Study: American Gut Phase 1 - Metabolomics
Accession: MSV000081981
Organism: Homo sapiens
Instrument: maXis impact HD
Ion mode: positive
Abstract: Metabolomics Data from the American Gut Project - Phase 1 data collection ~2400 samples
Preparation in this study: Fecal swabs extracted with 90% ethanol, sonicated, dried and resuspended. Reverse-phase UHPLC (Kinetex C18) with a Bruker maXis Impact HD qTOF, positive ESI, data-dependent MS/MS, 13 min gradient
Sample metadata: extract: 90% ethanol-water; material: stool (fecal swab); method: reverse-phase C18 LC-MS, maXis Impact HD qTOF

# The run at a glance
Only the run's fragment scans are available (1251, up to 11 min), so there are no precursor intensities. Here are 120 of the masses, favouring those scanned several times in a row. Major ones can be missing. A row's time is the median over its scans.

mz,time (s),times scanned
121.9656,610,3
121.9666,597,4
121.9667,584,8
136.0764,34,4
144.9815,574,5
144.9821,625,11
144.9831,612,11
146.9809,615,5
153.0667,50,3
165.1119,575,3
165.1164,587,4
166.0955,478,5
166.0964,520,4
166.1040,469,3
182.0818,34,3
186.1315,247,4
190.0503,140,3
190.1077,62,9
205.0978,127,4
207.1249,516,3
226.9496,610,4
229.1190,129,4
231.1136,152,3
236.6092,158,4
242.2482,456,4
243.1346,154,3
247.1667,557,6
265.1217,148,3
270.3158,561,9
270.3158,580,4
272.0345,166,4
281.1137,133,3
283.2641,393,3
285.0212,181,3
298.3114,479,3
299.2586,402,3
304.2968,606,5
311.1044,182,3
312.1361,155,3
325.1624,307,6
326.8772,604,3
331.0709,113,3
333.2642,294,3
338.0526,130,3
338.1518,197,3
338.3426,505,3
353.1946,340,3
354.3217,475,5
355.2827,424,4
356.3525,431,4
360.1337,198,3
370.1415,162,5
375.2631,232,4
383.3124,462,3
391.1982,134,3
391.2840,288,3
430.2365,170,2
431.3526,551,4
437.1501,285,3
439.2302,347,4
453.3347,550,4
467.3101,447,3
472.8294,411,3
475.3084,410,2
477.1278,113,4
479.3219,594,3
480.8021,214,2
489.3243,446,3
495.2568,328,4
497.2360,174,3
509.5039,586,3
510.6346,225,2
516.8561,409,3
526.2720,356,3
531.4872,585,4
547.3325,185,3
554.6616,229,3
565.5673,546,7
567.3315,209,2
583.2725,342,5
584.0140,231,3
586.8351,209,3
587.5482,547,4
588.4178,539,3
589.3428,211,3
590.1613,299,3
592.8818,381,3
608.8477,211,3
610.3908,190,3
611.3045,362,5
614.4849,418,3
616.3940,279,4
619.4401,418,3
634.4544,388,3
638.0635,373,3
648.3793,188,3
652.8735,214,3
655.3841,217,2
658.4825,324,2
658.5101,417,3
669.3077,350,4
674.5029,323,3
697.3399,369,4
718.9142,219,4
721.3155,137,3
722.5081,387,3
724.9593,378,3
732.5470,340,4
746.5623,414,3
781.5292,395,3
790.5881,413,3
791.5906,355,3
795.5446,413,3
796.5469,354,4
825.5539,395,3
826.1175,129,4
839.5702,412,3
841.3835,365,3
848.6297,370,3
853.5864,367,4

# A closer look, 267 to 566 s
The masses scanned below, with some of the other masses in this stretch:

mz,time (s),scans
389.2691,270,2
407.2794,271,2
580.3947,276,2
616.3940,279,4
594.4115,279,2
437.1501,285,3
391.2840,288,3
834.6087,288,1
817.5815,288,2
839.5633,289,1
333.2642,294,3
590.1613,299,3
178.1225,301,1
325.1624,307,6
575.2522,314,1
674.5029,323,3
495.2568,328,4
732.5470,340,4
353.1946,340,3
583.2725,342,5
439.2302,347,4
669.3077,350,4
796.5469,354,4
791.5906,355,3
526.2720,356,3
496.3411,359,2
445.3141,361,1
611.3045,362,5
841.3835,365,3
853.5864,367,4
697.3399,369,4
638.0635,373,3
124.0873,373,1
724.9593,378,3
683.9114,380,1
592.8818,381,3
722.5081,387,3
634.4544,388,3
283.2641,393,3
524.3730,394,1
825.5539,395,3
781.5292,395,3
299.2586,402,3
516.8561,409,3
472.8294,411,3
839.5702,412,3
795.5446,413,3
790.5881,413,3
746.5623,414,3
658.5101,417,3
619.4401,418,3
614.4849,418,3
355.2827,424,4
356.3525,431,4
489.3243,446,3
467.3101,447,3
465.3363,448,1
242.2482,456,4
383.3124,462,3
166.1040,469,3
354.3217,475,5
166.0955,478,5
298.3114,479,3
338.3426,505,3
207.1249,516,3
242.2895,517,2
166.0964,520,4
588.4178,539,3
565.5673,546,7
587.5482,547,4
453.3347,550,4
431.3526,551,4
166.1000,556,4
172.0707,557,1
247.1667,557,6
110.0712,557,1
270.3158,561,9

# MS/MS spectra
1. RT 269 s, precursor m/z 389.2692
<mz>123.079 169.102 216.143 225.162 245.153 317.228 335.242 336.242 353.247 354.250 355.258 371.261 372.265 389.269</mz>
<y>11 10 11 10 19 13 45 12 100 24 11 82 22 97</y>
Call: Likely formula C24H36O4 ([M+H]+, ion C24H37O4+).

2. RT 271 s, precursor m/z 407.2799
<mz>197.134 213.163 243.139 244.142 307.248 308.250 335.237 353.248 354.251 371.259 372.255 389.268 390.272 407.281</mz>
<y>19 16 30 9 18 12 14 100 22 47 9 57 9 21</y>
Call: Tentatively 3-alpha-7-beta-12-keto, CC(CCC(=O)O)C1CCC2C3C(O)CC4CC(O)CCC4(C)C3CC(=O)C12C (C24H38O5, [M+H]+). Confidence 0.56. Likely class: Steroids and steroid derivatives.
Assigned peaks:
407.281 C24H39O5+ (precursor)
389.268 C24H37O4+ (H2O lost)
371.259 C24H35O3+ (2 H2O lost)
353.248 C24H33O2+ (3 H2O lost)
335.237 C24H31O+
308.250 C23H32+•
307.248 C16H35O5+ (C8H4 lost)
213.163 C16H21+ (C8H18O5 lost)
Ranked candidates for C24H38O5 [M+H]+:
0.56 3-alpha-7-beta-12-keto, CC(CCC(=O)O)C1CCC2C3C(O)CC4CC(O)CCC4(C)C3CC(=O)C12C
0.05 3alpha,12beta-Dihydroxy-11-oxo-5beta-cholan-24-oic Acid, CC(CCC(=O)O)C1CCC2C3CCC4CC(O)CCC4(C)C3C(=O)C(O)C12C
0.04 CC(CCC(=O)O)C1CC(=O)C2C3CCC4CC(O)CCC4(C)C3CC(O)C12C
0.35 none of these

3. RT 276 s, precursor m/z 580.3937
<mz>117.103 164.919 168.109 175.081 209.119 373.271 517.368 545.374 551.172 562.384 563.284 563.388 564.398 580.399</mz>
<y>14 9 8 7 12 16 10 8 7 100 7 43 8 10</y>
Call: Neutral losses: H2O to 562.384. Fragments with one fitting formula: 117.103 C5H13N2O+.

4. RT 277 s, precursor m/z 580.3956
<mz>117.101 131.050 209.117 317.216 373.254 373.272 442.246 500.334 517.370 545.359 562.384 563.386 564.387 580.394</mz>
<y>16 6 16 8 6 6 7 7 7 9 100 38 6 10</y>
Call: Neutral losses: H2O to 562.384.

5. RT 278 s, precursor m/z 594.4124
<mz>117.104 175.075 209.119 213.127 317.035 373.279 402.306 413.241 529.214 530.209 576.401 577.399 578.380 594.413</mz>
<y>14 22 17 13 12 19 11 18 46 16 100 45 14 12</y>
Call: Neutral losses: H2O to 576.401.

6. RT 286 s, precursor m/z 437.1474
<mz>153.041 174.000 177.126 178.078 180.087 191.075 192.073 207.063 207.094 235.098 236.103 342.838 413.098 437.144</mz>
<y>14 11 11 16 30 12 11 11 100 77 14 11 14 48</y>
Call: Tentatively Losartan carboxylic acid, CCCCc1nc(Cl)c(C(=O)O)n1Cc1ccc(-c2ccccc2-c2nn[nH]n2)cc1 (C22H21ClN6O2, [M+H]+). Confidence 0.56. Likely class: Azoles.
Assigned peaks:
437.144 C22H22ClN6O2+ (precursor)
207.094 C13H16Cl+
180.087 C7H10N5O+
178.078 C14H10+•
177.126 C10H15N3+•
153.041 C5H5N4O2+
Ranked candidates for C22H21ClN6O2 [M+H]+:
0.56 Losartan carboxylic acid, CCCCc1nc(Cl)c(C(=O)O)n1Cc1ccc(-c2ccccc2-c2nn[nH]n2)cc1
0.44 none of these

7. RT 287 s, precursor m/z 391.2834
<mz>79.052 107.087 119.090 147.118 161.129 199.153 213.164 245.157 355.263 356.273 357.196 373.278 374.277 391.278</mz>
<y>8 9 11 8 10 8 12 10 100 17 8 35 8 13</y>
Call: The ion is C24H39O4+. Confidence 1.00. Likely class: Steroids and steroid derivatives.
Assigned peaks:
355.263 C24H35O2+ (2 H2O lost)
213.164 C16H21+ (C8H18O4 lost)
Ranked candidates for C24H38O4 [M+H]+:
0.07 7alpha-hydroxy-3-oxo-5beta-cholan-24-oate, CC(CCC(=O)O)C1CCC2C3C(O)CC4CC(=O)CCC4(C)C3CCC12C
0.05 3beta-Hydroxy-11-oxo-5beta-cholan-24-oic Acid, CC(CCC(=O)O)C1CCC2C3CCC4CC(O)CCC4(C)C3C(=O)CC12C
0.03 3a,7k-chenodeoxy-cholic-acid, CC(CCC(=O)O)C1CCC2C3C(=O)CC4CC(O)CCC4(C)C3CCC12C
0.85 none of these

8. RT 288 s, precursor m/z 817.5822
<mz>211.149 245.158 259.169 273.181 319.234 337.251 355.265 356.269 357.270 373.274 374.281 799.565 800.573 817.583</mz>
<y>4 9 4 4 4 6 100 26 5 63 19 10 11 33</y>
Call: The ion is C48H81O10+. A better scan would help confirm this.

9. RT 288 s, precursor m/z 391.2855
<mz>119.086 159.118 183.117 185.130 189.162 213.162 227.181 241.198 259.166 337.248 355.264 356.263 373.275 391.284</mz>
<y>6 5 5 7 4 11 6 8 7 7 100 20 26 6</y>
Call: The ion is C24H39O4+. A better scan would help confirm this. Confidence 0.97.
Assigned peaks:
391.284 C24H39O4+ (precursor)
373.275 C24H37O3+ (H2O lost)
355.264 C24H35O2+ (2 H2O lost)
183.117 C14H15+

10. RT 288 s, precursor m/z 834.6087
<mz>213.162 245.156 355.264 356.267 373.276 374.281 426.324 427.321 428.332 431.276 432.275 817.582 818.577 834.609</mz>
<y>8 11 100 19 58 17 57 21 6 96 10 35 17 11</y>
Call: The ion is C48H84NO10+. Confidence 0.97. Likely class: Steroids and steroid derivatives.
Assigned peaks:
834.609 C48H84NO10+ (precursor)
818.577 C47H80NO10+ (CH4 lost)
817.582 C48H81O10+ (NH3 lost)
432.275 C25H38NO5+
431.276 C26H39O5+
428.332 C31H42N+
427.321 C28H43O3+
373.276 C27H35N+•
355.264 C24H35O2+
213.162 C16H21+

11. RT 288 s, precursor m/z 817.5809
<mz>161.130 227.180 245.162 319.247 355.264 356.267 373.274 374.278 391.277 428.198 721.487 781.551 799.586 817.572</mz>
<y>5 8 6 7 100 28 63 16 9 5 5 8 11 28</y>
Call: The ion is C48H81O10+. Confidence 1.00. Likely class: Steroids and steroid derivatives.
Assigned peaks:
817.572 C48H81O10+ (precursor)
721.487 C41H69O10+ (C7H12 lost)
373.274 C24H37O3+
355.264 C24H35O2+
319.247 C17H35O5+

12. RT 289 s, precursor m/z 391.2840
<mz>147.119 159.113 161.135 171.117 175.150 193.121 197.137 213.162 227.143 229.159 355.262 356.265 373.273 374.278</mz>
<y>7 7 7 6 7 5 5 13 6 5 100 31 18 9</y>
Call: Likely formula C24H38O4 ([M+H]+, ion C24H39O4+). A better scan would help confirm this. Confidence 0.84.
Assigned peaks:
373.273 C24H37O3+ (H2O lost)
355.262 C24H35O2+ (2 H2O lost)
229.159 C16H21O+ (C8H18O3 lost)
213.162 C16H21+ (C8H18O4 lost)
193.121 C12H17O2+ (C12H22O2 lost)
171.117 C13H15+

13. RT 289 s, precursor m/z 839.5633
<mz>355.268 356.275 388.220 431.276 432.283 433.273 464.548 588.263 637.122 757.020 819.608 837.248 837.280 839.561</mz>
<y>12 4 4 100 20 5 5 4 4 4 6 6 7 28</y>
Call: The ion is C48H80NaO10+. Confidence 0.92.
Assigned peaks:
839.561 C48H80NaO10+ (precursor)
432.283 C24H41NaO5+•

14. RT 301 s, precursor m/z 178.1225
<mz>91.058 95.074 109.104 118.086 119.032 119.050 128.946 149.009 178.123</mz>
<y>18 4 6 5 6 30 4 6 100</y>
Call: Tentative composition C11H16NO+. A better scan would help confirm this.

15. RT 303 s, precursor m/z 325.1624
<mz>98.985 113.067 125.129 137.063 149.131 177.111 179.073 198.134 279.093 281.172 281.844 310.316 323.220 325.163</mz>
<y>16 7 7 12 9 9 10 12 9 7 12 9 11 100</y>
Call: Tentative composition C15H26NaO6+. A better scan would help confirm this.

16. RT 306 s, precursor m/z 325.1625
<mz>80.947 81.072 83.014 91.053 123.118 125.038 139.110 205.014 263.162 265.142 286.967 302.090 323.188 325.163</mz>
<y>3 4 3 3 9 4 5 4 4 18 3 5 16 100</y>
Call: Tentative composition C15H26NaO6+. A better scan would help confirm this.

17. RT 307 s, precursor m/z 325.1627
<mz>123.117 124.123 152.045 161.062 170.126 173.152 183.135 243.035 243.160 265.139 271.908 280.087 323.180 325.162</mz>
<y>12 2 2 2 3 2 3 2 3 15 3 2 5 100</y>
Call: Tentative composition C15H26NaO6+. Confidence 0.55.
Assigned peaks:
325.162 C15H26NaO6+ (precursor)
265.139 C13H22NaO4+ (C2H4O2 lost)
243.160 C13H23O4+ (C2H3NaO2 lost)
183.135 C9H20NaO2+ (C6H6O4 lost)
123.117 C9H15+

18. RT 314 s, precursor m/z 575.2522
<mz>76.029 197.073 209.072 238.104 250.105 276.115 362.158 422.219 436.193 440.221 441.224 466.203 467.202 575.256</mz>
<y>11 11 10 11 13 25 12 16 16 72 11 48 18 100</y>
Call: [M+H]+ of C33H35FN2O6; a weak lead is ortho-Hydroxyatorvastatin, CC(C)c1c(C(=O)Nc2ccccc2O)c(-c2ccccc2)c(-c2ccc(F)cc2)n1CCC(O)CC(O)CC(=O)O or something close to it. Confidence 0.58.
Assigned peaks:
575.256 C33H36FN2O6+ (precursor)
467.202 C31H28FO3+ (C2H8N2O3 lost)
362.158 C19H24NO6+
209.072 C10H10FN2O2+
Ranked candidates for C33H35FN2O6 [M+H]+:
0.45 ortho-Hydroxyatorvastatin, CC(C)c1c(C(=O)Nc2ccccc2O)c(-c2ccccc2)c(-c2ccc(F)cc2)n1CCC(O)CC(O)CC(=O)O
0.08 para-Hydroxyatorvastatin, CC(C)c1c(C(=O)Nc2ccc(O)cc2)c(-c2ccccc2)c(-c2ccc(F)cc2)n1CCC(O)CC(O)CC(=O)O
0.47 none of these

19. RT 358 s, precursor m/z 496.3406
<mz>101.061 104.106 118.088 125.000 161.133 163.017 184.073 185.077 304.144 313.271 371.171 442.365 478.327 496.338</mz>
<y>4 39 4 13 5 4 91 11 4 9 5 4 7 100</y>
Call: LPC 16:0, C24H50NO7P, [M+H]+; lysophosphatidylcholine by its class-specific fragments.
Assigned peaks:
496.338 C24H51NO7P+ (precursor)
478.327 C24H49NO6P+ (H2O lost)
184.073 C5H15NO4P+
125.000 C2H6O4P+
104.106 C5H14NO+

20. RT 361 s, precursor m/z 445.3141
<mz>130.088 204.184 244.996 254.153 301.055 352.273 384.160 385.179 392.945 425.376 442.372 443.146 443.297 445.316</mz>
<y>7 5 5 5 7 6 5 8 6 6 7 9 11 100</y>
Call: Tentative composition C22H46NaO7+. This ion alone may not settle the call.

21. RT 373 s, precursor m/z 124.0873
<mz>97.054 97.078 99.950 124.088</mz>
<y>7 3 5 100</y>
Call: Tentative composition C6H10N3+. A better scan would help confirm this.

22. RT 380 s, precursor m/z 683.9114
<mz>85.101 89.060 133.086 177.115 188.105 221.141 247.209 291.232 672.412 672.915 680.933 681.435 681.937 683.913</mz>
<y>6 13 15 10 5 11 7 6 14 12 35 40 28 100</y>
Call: Fragments with one fitting formula: 133.086 C6H13O3+, 89.060 C4H9O2+, 85.101 C6H13+. Often a marker: 133.086 (polyethylene glycol unit), 89.060 (polyethylene glycol unit); isomers are possible.

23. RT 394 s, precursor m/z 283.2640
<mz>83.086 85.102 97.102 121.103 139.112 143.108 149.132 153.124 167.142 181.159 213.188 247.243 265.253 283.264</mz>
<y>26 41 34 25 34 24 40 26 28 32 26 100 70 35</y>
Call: The ion is C18H35O2+. Confidence 1.00.
Assigned peaks:
283.264 C18H35O2+ (precursor)
265.253 C18H33O+ (H2O lost)
247.243 C18H31+ (2 H2O lost)
181.159 C12H21O+ (C6H14O lost)
167.142 C11H19O+ (C7H16O lost)
149.132 C11H17+
139.112 C9H15O+ (C9H20O lost)
83.086 C6H11+

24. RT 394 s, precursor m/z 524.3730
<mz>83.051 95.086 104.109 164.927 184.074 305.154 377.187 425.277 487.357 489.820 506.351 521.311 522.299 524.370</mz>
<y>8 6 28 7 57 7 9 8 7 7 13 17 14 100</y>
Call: The ion is C26H55NO7P+.

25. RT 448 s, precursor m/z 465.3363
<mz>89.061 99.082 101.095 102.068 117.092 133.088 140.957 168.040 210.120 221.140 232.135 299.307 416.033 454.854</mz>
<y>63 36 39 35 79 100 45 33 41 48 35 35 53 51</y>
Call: Fragments with one fitting formula: 168.040 C6H6N3O3+.

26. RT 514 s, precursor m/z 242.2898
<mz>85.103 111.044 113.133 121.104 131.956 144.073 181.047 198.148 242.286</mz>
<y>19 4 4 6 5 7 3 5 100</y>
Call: No confident match or formula.

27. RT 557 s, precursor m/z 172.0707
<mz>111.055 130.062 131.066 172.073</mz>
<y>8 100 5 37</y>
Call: Tentative composition C6H10N3O3+.

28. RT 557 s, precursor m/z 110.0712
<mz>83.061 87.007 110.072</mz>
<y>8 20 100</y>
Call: The ion is C5H8N3+. A better scan would help confirm this.

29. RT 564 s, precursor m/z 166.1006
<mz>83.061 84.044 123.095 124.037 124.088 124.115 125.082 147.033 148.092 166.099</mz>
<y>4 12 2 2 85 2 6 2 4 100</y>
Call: No annotation.

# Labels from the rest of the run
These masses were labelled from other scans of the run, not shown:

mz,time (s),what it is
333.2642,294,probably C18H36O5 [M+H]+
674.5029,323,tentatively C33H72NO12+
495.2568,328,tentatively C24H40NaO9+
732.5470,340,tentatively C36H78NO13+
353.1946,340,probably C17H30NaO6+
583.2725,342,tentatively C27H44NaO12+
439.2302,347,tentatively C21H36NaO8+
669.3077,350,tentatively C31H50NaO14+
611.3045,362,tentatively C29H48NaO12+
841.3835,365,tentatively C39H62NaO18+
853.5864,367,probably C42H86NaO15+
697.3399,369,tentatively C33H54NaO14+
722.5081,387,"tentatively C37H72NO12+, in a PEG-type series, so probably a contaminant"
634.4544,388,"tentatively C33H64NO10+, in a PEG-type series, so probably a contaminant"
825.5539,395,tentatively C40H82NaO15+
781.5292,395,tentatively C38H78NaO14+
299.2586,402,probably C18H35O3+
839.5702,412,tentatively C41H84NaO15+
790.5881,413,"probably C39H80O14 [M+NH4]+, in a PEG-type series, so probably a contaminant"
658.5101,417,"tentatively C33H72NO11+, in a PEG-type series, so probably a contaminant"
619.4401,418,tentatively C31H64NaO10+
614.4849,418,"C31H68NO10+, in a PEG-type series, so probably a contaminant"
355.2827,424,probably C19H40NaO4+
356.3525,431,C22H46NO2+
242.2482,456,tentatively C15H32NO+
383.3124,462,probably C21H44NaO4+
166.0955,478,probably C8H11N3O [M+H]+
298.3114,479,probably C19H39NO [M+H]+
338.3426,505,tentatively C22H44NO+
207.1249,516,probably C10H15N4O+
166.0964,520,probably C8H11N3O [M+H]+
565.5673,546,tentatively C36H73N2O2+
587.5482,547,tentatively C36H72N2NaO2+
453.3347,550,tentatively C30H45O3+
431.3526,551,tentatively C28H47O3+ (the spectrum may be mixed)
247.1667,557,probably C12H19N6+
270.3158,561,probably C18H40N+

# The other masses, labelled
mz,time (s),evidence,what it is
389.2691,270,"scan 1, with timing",probably [M+H-H2O]+ of the molecule that gives 407.2794 (tentatively 3-alpha-7-beta-12-keto)
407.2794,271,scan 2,"tentatively 3-alpha-7-beta-12-keto, C24H38O5 [M+H]+"
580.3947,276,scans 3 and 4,unlabelled
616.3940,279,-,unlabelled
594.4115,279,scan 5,unlabelled
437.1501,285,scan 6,"tentatively Losartan carboxylic acid, C22H21ClN6O2 [M+H]+"
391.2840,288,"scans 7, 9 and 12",probably C24H38O4 [M+H]+
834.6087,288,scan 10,C48H84NO10+
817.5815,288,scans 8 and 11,probably C48H81O10+
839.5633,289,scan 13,C48H80NaO10+
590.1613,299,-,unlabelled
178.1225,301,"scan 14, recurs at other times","tentatively C11H16NO+ (perhaps background, or a peak's tail)"
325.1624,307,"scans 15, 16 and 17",tentatively C15H26NaO6+
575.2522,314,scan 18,"tentatively ortho-Hydroxyatorvastatin or an isomer, C33H35FN2O6 [M+H]+"
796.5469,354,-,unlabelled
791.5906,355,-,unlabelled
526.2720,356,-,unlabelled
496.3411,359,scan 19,"LPC 16:0, C24H50NO7P [M+H]+"
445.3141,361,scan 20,tentatively C22H46NaO7+
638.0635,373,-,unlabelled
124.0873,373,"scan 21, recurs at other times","tentatively C6H10N3+ (perhaps background, or a peak's tail)"
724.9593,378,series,"likely a PEG-type polymer or detergent, one of a series 44.026 Da apart in neutral mass"
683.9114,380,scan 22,unlabelled
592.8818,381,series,"likely a PEG-type polymer or detergent, one of a series 44.026 Da apart in neutral mass"
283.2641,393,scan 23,C18H35O2+
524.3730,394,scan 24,probably C26H55NO7P+
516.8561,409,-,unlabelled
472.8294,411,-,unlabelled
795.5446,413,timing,"probably [M+Na]+ of the molecule that gives 790.5881 (C39H80O14), in a PEG-type series, so probably a contaminant"
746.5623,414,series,"likely a PEG-type polymer or detergent, one of a series 44.026 Da apart in neutral mass"
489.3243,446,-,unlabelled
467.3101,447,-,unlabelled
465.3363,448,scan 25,unlabelled
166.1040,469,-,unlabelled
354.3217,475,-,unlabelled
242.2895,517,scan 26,unlabelled
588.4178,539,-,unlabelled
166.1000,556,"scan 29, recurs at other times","unlabelled (perhaps background, or a peak's tail)"
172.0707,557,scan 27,tentatively C6H10N3O3+
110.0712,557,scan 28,probably C5H8N3+

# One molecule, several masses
- At 271 s, 2 masses probably come from one molecule, tentatively 3-alpha-7-beta-12-keto (C24H38O5): 407.2794 [M+H]+ and 389.2691 [M+H-H2O]+.
- At 413 s, 2 masses probably come from one molecule, C39H80O14, in a PEG-type series, so probably a contaminant: 790.5881 [M+NH4]+ and 795.5446 [M+Na]+.